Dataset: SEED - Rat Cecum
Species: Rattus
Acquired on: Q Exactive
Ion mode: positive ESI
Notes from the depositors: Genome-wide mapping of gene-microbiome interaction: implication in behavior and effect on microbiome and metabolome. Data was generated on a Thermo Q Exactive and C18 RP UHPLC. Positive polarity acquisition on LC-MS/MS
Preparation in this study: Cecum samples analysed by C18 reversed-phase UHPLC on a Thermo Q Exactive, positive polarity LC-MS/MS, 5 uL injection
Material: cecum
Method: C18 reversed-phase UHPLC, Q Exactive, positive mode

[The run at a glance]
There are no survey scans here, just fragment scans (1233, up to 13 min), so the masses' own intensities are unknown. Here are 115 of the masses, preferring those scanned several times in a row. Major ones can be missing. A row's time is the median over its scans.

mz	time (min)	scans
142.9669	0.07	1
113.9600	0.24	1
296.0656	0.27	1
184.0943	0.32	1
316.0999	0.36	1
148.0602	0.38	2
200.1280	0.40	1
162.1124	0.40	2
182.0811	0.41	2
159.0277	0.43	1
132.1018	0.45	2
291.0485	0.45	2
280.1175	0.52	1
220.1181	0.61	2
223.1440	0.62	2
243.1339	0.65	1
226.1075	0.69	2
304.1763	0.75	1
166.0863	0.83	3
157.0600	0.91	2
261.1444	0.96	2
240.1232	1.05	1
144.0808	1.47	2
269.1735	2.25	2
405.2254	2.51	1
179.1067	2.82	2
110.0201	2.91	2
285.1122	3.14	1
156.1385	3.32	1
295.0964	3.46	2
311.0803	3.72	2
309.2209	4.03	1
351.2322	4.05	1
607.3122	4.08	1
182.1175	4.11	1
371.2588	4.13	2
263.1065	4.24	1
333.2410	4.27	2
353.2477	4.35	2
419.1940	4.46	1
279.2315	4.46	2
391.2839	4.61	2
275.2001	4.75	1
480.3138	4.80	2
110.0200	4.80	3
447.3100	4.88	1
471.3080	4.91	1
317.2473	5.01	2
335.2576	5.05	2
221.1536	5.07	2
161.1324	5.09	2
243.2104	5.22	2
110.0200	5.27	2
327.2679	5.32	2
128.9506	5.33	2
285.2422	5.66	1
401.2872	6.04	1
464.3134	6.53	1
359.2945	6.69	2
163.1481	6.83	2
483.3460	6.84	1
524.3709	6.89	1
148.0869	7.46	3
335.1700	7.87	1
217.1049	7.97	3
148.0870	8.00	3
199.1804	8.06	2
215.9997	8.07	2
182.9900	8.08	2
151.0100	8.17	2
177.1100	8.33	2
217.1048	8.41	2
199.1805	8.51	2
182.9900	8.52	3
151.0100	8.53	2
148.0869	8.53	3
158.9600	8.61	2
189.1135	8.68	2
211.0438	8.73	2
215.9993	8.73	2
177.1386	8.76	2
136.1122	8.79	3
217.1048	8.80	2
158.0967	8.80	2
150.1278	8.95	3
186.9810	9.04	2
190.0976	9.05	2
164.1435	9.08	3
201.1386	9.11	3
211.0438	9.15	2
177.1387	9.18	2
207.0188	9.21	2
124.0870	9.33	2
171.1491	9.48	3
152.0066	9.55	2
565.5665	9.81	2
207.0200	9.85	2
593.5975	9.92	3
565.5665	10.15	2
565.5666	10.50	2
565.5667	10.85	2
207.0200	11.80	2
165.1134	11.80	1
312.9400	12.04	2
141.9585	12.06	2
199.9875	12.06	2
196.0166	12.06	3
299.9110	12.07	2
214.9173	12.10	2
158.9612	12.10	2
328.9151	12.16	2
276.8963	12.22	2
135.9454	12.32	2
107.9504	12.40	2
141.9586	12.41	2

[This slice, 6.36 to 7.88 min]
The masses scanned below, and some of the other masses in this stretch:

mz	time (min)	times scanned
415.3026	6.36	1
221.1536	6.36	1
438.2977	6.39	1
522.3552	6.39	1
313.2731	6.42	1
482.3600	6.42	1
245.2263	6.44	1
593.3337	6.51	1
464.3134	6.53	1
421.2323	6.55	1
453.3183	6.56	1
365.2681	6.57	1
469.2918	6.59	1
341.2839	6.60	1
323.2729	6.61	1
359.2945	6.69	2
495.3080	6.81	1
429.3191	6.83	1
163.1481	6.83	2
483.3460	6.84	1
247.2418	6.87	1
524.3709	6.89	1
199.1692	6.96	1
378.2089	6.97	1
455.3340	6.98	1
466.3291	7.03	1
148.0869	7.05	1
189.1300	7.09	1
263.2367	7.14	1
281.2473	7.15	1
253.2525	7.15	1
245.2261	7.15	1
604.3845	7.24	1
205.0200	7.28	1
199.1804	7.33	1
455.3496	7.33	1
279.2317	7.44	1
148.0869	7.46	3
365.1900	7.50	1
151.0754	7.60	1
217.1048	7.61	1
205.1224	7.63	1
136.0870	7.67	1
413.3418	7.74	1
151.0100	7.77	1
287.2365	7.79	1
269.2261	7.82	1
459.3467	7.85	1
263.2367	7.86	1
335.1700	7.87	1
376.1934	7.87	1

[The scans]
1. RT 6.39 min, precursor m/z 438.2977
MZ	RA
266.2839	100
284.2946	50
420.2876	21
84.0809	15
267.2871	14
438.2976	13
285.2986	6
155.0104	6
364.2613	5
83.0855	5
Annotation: Lipid LPE O-16:1 (C21H44NO6P, [M+H]+), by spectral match.
Assigned peaks:
- 83.0855 = C6H11+
- 84.0809 = C5H10N+
- 155.0104 = C3H8O5P+
- 266.2839 = C18H36N+
- 284.2946 = C18H38NO+
- 364.2613 = C18H39NO4P+ loss of C3H6O2
- 420.2876 = C21H43NO5P+ loss of H2O
- 438.2976 = C21H45NO6P+ (precursor)

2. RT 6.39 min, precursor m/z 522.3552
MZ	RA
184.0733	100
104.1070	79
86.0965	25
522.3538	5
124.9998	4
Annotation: LPC 18:1, C26H52NO7P, [M+H]+; lysophosphatidylcholine by its class-specific fragments.
Assigned peaks:
- 86.0965 = C5H12N+
- 104.1070 = C5H14NO+
- 184.0733 = C5H15NO4P+
- 522.3538 = C26H53NO7P+ (precursor)

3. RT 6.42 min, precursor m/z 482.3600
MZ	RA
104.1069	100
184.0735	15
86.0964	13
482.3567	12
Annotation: LPC O-16:0, C24H52NO6P, [M+H]+ (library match).
Assigned peaks:
- 86.0964 = C5H12N+
- 104.1069 = C5H14NO+
- 184.0735 = C5H15NO4P+
- 482.3567 = C24H53NO6P+ (precursor)

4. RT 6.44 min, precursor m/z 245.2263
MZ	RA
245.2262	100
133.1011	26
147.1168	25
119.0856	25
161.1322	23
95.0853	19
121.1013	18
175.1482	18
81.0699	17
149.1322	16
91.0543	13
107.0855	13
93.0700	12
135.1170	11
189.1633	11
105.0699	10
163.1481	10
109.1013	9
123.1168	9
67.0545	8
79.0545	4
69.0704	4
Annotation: Ion formula C18H29+; adduct and structure open.
Assigned peaks:
- 67.0545 = C5H7+
- 69.0704 = C5H9+
- 79.0545 = C6H7+
- 81.0699 = C6H9+
- 91.0543 = C7H7+
- 93.0700 = C7H9+
- 95.0853 = C7H11+
- 105.0699 = C8H9+
- 107.0855 = C8H11+
- 109.1013 = C8H13+
- 119.0856 = C9H11+
- 121.1013 = C9H13+
- 123.1168 = C9H15+
- 133.1011 = C10H13+
- 135.1170 = C10H15+
- 147.1168 = C11H15+ loss of C7H14
- 149.1322 = C11H17+ loss of C7H12
- 161.1322 = C12H17+ loss of C6H12
- 163.1481 = C12H19+ loss of C6H10
- 175.1482 = C13H19+ loss of C5H10
- 189.1633 = C14H21+ loss of C4H8
- 245.2262 = C18H29+ (precursor)

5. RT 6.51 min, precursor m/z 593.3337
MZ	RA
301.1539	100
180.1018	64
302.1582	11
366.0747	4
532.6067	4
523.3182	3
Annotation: Ion C33H45N4O6+, likely [M+H]+ of C33H44N4O6; structure open. Class: Tetrapyrroles and derivatives.
Assigned peaks:
- 180.1018 = C10H14NO2+
- 301.1539 = C17H21N2O3+

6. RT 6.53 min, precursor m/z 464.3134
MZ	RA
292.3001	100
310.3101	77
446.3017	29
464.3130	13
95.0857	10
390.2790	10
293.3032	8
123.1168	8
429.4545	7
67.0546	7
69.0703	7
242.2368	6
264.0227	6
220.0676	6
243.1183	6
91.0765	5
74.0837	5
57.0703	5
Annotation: Lipid LPE O-18:2 (C23H46NO6P, [M+H]+); chains and positions are not fixed.
Assigned peaks:
- 57.0703 = C4H9+
- 67.0546 = C5H7+
- 69.0703 = C5H9+
- 95.0857 = C7H11+
- 123.1168 = C9H15+
- 292.3001 = C20H38N+
- 310.3101 = C20H40NO+
- 446.3017 = C23H45NO5P+ loss of H2O
- 464.3130 = C23H47NO6P+ (precursor)

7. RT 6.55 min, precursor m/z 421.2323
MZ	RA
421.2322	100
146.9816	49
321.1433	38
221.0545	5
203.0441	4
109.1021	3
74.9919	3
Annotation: Ion C18H39NaO7P+, likely [M+Na]+ of C18H39O7P; structure open.
Assigned peaks:
- 109.1021 = C8H13+
- 146.9816 = C2H5NaO4P+
- 203.0441 = C6H13NaO4P+
- 221.0545 = C6H15NaO5P+
- 321.1433 = C12H27NaO6P+
- 421.2322 = C18H39NaO7P+ (precursor)
Structure candidates for C18H39O7P [M+Na]+, most likely first:
- Tri(butoxyethyl)phosphate, CCCCOCCOP(=O)(OCCOCCCC)OCCOCCCC (0.17)
- something else (0.83)

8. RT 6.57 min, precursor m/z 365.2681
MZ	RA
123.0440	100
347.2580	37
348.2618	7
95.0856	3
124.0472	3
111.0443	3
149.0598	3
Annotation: Ion formula C22H37O4+; adduct and structure open.
Assigned peaks:
- 123.0440 = C7H7O2+
- 347.2580 = C22H35O3+ loss of H2O

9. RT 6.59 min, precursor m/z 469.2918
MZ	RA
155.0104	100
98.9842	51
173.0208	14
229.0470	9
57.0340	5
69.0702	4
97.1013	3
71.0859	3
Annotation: Lipid LPG O-16:1 (C22H45O8P, [M+H]+); chains and positions are not fixed.
Assigned peaks:
- 57.0340 = C3H5O+
- 69.0702 = C5H9+
- 98.9842 = H4O4P+
- 155.0104 = C3H8O5P+
- 173.0208 = C3H10O6P+
- 229.0470 = C6H14O7P+

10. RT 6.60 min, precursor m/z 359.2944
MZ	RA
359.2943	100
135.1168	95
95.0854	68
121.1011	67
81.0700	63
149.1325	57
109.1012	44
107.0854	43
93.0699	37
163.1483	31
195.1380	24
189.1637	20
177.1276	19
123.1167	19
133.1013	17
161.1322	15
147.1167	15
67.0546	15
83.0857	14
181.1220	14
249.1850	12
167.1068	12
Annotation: [M+H-H2O]+ of Lithocholic acid (C24H40O3); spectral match. CC(CCC(=O)O)C1CCC2C3CCC4CC(O)CCC4(C)C3CCC12C.
Assigned peaks:
- 67.0546 = C5H7+
- 81.0700 = C6H9+
- 83.0857 = C6H11+
- 93.0699 = C7H9+
- 95.0854 = C7H11+
- 107.0854 = C8H11+
- 109.1012 = C8H13+
- 121.1011 = C9H13+
- 123.1167 = C9H15+
- 133.1013 = C10H13+
- 135.1168 = C10H15+
- 147.1167 = C11H15+
- 149.1325 = C11H17+
- 161.1322 = C12H17+
- 163.1483 = C12H19+
- 167.1068 = C10H15O2+
- 177.1276 = C12H17O+
- 181.1220 = C11H17O2+
- 189.1637 = C14H21+
- 195.1380 = C12H19O2+
- 249.1850 = C16H25O2+
- 359.2943 = C24H39O2+ (precursor)

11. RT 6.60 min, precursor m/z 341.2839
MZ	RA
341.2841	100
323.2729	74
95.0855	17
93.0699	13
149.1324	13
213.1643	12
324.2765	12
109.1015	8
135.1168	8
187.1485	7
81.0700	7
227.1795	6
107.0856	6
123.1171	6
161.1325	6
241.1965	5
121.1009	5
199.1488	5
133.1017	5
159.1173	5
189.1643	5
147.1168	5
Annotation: Ion formula C24H37O+; adduct and structure open.
Assigned peaks:
- 81.0700 = C6H9+
- 93.0699 = C7H9+
- 95.0855 = C7H11+
- 107.0856 = C8H11+
- 109.1015 = C8H13+
- 121.1009 = C9H13+
- 123.1171 = C9H15+
- 133.1017 = C10H13+
- 135.1168 = C10H15+
- 147.1168 = C11H15+
- 149.1324 = C11H17+
- 159.1173 = C12H15+
- 161.1325 = C12H17+
- 187.1485 = C14H19+
- 189.1643 = C14H21+
- 199.1488 = C15H19+
- 213.1643 = C16H21+
- 227.1795 = C17H23+
- 323.2729 = C24H35+ loss of H2O
- 341.2841 = C24H37O+ (precursor)

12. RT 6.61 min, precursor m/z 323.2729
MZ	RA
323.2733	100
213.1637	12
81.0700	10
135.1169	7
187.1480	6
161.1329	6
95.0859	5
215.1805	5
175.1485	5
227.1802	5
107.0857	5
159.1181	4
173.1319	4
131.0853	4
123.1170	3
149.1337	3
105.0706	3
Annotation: Tentative composition C24H35+.
Assigned peaks:
- 81.0700 = C6H9+
- 95.0859 = C7H11+
- 105.0706 = C8H9+
- 107.0857 = C8H11+
- 123.1170 = C9H15+
- 131.0853 = C10H11+
- 135.1169 = C10H15+
- 161.1329 = C12H17+
- 173.1319 = C13H17+
- 175.1485 = C13H19+
- 187.1480 = C14H19+
- 213.1637 = C16H21+
- 227.1802 = C17H23+ loss of C7H12
- 323.2733 = C24H35+ (precursor)

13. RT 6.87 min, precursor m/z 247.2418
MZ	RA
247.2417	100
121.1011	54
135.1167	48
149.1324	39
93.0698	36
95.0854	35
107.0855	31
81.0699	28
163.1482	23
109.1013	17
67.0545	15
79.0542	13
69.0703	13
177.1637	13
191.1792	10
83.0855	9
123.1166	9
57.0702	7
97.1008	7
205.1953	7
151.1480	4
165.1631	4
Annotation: Ion formula C18H31+; adduct and structure open.
Assigned peaks:
- 57.0702 = C4H9+
- 67.0545 = C5H7+
- 69.0703 = C5H9+
- 79.0542 = C6H7+
- 81.0699 = C6H9+
- 83.0855 = C6H11+
- 93.0698 = C7H9+
- 95.0854 = C7H11+
- 97.1008 = C7H13+
- 107.0855 = C8H11+
- 109.1013 = C8H13+
- 121.1011 = C9H13+
- 123.1166 = C9H15+
- 135.1167 = C10H15+
- 149.1324 = C11H17+ loss of C7H14
- 151.1480 = C11H19+ loss of C7H12
- 163.1482 = C12H19+ loss of C6H12
- 165.1631 = C12H21+ loss of C6H10
- 177.1637 = C13H21+ loss of C5H10
- 191.1792 = C14H23+ loss of C4H8
- 205.1953 = C15H25+ loss of C3H6
- 247.2417 = C18H31+ (precursor)

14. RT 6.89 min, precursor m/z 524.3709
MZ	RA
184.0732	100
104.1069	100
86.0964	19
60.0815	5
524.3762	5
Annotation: [M+H]+ of LPC 18:0, C26H54NO7P (rule-based lipid annotation).
Assigned peaks:
- 60.0815 = C3H10N+
- 86.0964 = C5H12N+
- 104.1069 = C5H14NO+
- 184.0732 = C5H15NO4P+
- 524.3762 = C26H55NO7P+ (precursor)

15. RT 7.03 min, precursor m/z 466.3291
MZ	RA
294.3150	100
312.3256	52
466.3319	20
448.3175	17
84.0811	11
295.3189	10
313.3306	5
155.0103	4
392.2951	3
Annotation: Ion C23H49NO6P+, likely [M+H]+ of C23H48NO6P; structure open.
Assigned peaks:
- 84.0811 = C5H10N+
- 294.3150 = C20H40N+
- 312.3256 = C20H42NO+
- 448.3175 = C23H47NO5P+ loss of H2O
- 466.3319 = C23H49NO6P+ (precursor)
Structure candidates for C23H48NO6P [M+H]+, most likely first:
- CCCCCCCCC=CCCCCCCCCNCCOP(=O)(O)OCC(O)CO (in silico) (0.09)
- something else (0.91)

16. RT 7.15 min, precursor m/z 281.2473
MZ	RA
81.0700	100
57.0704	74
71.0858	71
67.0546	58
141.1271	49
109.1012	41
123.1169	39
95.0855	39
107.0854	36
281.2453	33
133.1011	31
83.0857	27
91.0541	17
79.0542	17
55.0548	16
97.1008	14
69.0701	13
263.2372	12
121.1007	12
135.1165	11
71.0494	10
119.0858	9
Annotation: Ion formula C18H33O2+; adduct and structure open. Class: Fatty Acyls.
Assigned peaks:
- 55.0548 = C4H7+
- 57.0704 = C4H9+
- 67.0546 = C5H7+
- 69.0701 = C5H9+
- 71.0494 = C4H7O+
- 71.0858 = C5H11+
- 79.0542 = C6H7+
- 81.0700 = C6H9+
- 83.0857 = C6H11+
- 91.0541 = C7H7+
- 95.0855 = C7H11+
- 97.1008 = C7H13+
- 107.0854 = C8H11+
- 109.1012 = C8H13+
- 119.0858 = C9H11+
- 121.1007 = C9H13+
- 123.1169 = C9H15+
- 133.1011 = C10H13+
- 135.1165 = C10H15+
- 141.1271 = C9H17O+
- 263.2372 = C18H31O+ loss of H2O
- 281.2453 = C18H33O2+ (precursor)

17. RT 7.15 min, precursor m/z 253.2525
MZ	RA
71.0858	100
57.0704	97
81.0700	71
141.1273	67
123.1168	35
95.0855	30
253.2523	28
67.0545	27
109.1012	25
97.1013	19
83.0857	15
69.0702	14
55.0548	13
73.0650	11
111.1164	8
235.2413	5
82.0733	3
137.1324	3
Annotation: Ion formula C17H33O+; adduct and structure open.
Assigned peaks:
- 55.0548 = C4H7+
- 57.0704 = C4H9+
- 67.0545 = C5H7+
- 69.0702 = C5H9+
- 71.0858 = C5H11+
- 73.0650 = C4H9O+
- 81.0700 = C6H9+
- 83.0857 = C6H11+
- 95.0855 = C7H11+
- 97.1013 = C7H13+
- 109.1012 = C8H13+
- 111.1164 = C8H15+
- 123.1168 = C9H15+
- 141.1273 = C9H17O+
- 235.2413 = C17H31+ loss of H2O
- 253.2523 = C17H33O+ (precursor)

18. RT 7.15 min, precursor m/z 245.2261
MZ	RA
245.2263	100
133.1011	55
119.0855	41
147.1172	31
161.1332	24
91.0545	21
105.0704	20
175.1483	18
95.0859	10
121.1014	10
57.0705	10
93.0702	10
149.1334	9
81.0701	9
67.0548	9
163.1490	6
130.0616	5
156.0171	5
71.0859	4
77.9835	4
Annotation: Ion formula C18H29+; adduct and structure open.
Assigned peaks:
- 57.0705 = C4H9+
- 67.0548 = C5H7+
- 71.0859 = C5H11+
- 81.0701 = C6H9+
- 91.0545 = C7H7+
- 93.0702 = C7H9+
- 95.0859 = C7H11+
- 105.0704 = C8H9+
- 119.0855 = C9H11+
- 121.1014 = C9H13+
- 133.1011 = C10H13+
- 147.1172 = C11H15+ loss of C7H14
- 149.1334 = C11H17+ loss of C7H12
- 161.1332 = C12H17+ loss of C6H12
- 163.1490 = C12H19+ loss of C6H10
- 175.1483 = C13H19+ loss of C5H10
- 245.2263 = C18H29+ (precursor)

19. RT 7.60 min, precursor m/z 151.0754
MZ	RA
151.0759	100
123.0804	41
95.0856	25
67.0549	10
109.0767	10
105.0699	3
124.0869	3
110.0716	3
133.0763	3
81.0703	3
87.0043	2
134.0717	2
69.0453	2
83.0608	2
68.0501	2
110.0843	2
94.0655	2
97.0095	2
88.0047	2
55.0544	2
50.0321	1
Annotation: Ion formula C9H11O2+; adduct and structure open.
Assigned peaks:
- 67.0549 = C5H7+ loss of C4H4O2
- 81.0703 = C6H9+ loss of C3H2O2
- 95.0856 = C7H11+ loss of C2O2
- 105.0699 = C8H9+ loss of CH2O2
- 123.0804 = C8H11O+ loss of CO
- 151.0759 = C9H11O2+ (precursor)

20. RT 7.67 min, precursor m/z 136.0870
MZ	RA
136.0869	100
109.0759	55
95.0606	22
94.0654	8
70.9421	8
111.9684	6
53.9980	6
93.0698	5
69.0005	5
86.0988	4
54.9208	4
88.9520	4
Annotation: Ion formula C7H10N3+; adduct and structure open.
Assigned peaks:
- 94.0654 = C6H8N+ loss of CH2N2
- 95.0606 = C5H7N2+ loss of C2H3N
- 109.0759 = C6H9N2+ loss of HCN
- 136.0869 = C7H10N3+ (precursor)

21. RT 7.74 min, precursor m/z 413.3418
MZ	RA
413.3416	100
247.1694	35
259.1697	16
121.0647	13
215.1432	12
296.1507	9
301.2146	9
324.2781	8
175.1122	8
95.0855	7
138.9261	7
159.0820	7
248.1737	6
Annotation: Ion formula C28H45O2+; adduct and structure open.
Assigned peaks:
- 95.0855 = C7H11+
- 121.0647 = C8H9O+
- 175.1122 = C12H15O+
- 215.1432 = C15H19O+
- 247.1694 = C16H23O2+
- 259.1697 = C17H23O2+
- 413.3416 = C28H45O2+ (precursor)

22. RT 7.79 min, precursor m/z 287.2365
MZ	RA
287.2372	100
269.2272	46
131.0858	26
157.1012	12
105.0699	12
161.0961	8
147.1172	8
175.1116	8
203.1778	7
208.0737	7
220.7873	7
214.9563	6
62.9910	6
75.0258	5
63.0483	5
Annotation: Ion formula C20H31O+; adduct and structure open.
Assigned peaks:
- 105.0699 = C8H9+
- 131.0858 = C10H11+
- 147.1172 = C11H15+
- 157.1012 = C12H13+
- 161.0961 = C11H13O+
- 175.1116 = C12H15O+
- 269.2272 = C20H29+ loss of H2O
- 287.2372 = C20H31O+ (precursor)

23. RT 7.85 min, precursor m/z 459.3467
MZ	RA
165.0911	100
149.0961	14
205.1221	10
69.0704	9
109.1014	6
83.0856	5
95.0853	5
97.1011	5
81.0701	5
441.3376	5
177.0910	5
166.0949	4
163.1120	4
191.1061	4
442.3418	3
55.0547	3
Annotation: Ion formula C29H47O4+; adduct and structure open.
Assigned peaks:
- 69.0704 = C5H9+
- 81.0701 = C6H9+
- 83.0856 = C6H11+
- 95.0853 = C7H11+
- 97.1011 = C7H13+
- 109.1014 = C8H13+
- 149.0961 = C10H13O+
- 165.0911 = C10H13O2+
- 177.0910 = C11H13O2+
- 205.1221 = C13H17O2+
- 441.3376 = C29H45O3+ loss of H2O

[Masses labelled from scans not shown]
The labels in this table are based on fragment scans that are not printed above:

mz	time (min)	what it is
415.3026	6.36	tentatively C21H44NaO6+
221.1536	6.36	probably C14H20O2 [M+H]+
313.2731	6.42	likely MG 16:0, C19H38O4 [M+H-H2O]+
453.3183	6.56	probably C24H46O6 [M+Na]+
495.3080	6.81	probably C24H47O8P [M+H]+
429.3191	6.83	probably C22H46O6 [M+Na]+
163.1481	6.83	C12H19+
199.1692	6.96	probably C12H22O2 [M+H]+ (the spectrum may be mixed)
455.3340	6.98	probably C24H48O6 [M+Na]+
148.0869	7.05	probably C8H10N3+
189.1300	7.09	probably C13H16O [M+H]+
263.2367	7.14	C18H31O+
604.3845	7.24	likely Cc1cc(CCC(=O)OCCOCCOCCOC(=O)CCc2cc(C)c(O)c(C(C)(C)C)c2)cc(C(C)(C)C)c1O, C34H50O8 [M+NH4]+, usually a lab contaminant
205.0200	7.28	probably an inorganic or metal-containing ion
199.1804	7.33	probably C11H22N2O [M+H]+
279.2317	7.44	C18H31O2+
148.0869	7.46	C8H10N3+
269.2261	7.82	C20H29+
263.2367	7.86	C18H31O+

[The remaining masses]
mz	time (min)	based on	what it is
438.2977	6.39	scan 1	putatively LPE O-16:1, C21H44NO6P [M+H]+
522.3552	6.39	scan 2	LPC 18:1, C26H52NO7P [M+H]+
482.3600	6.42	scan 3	putatively LPC O-16:0, C24H52NO6P [M+H]+
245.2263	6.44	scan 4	C18H29+
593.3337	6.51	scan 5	probably C33H44N4O6 [M+H]+
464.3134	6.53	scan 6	LPE O-18:2, C23H46NO6P [M+H]+
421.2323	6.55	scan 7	probably C18H39O7P [M+Na]+
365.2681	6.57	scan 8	C22H37O4+
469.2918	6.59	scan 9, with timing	LPG O-16:1, C22H45O8P [M+H]+, though it may just be [M+K]+ of the molecule that gives 453.3183 (C24H46O6)
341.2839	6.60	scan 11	C24H37O+
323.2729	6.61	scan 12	tentatively C24H35+
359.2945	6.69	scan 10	putatively Lithocholic acid, C24H40O3 [M+H-H2O]+
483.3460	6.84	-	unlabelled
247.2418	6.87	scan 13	C18H31+
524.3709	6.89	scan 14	LPC 18:0, C26H54NO7P [M+H]+
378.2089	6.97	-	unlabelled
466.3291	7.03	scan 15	probably C23H48NO6P [M+H]+
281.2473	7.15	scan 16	C18H33O2+
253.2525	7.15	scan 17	C17H33O+
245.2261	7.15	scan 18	C18H29+
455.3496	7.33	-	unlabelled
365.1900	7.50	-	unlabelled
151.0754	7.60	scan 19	C9H11O2+
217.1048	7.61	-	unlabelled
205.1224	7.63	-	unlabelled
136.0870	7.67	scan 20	C7H10N3+
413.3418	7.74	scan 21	C28H45O2+
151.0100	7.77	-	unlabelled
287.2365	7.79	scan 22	C20H31O+
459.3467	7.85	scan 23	C29H47O4+
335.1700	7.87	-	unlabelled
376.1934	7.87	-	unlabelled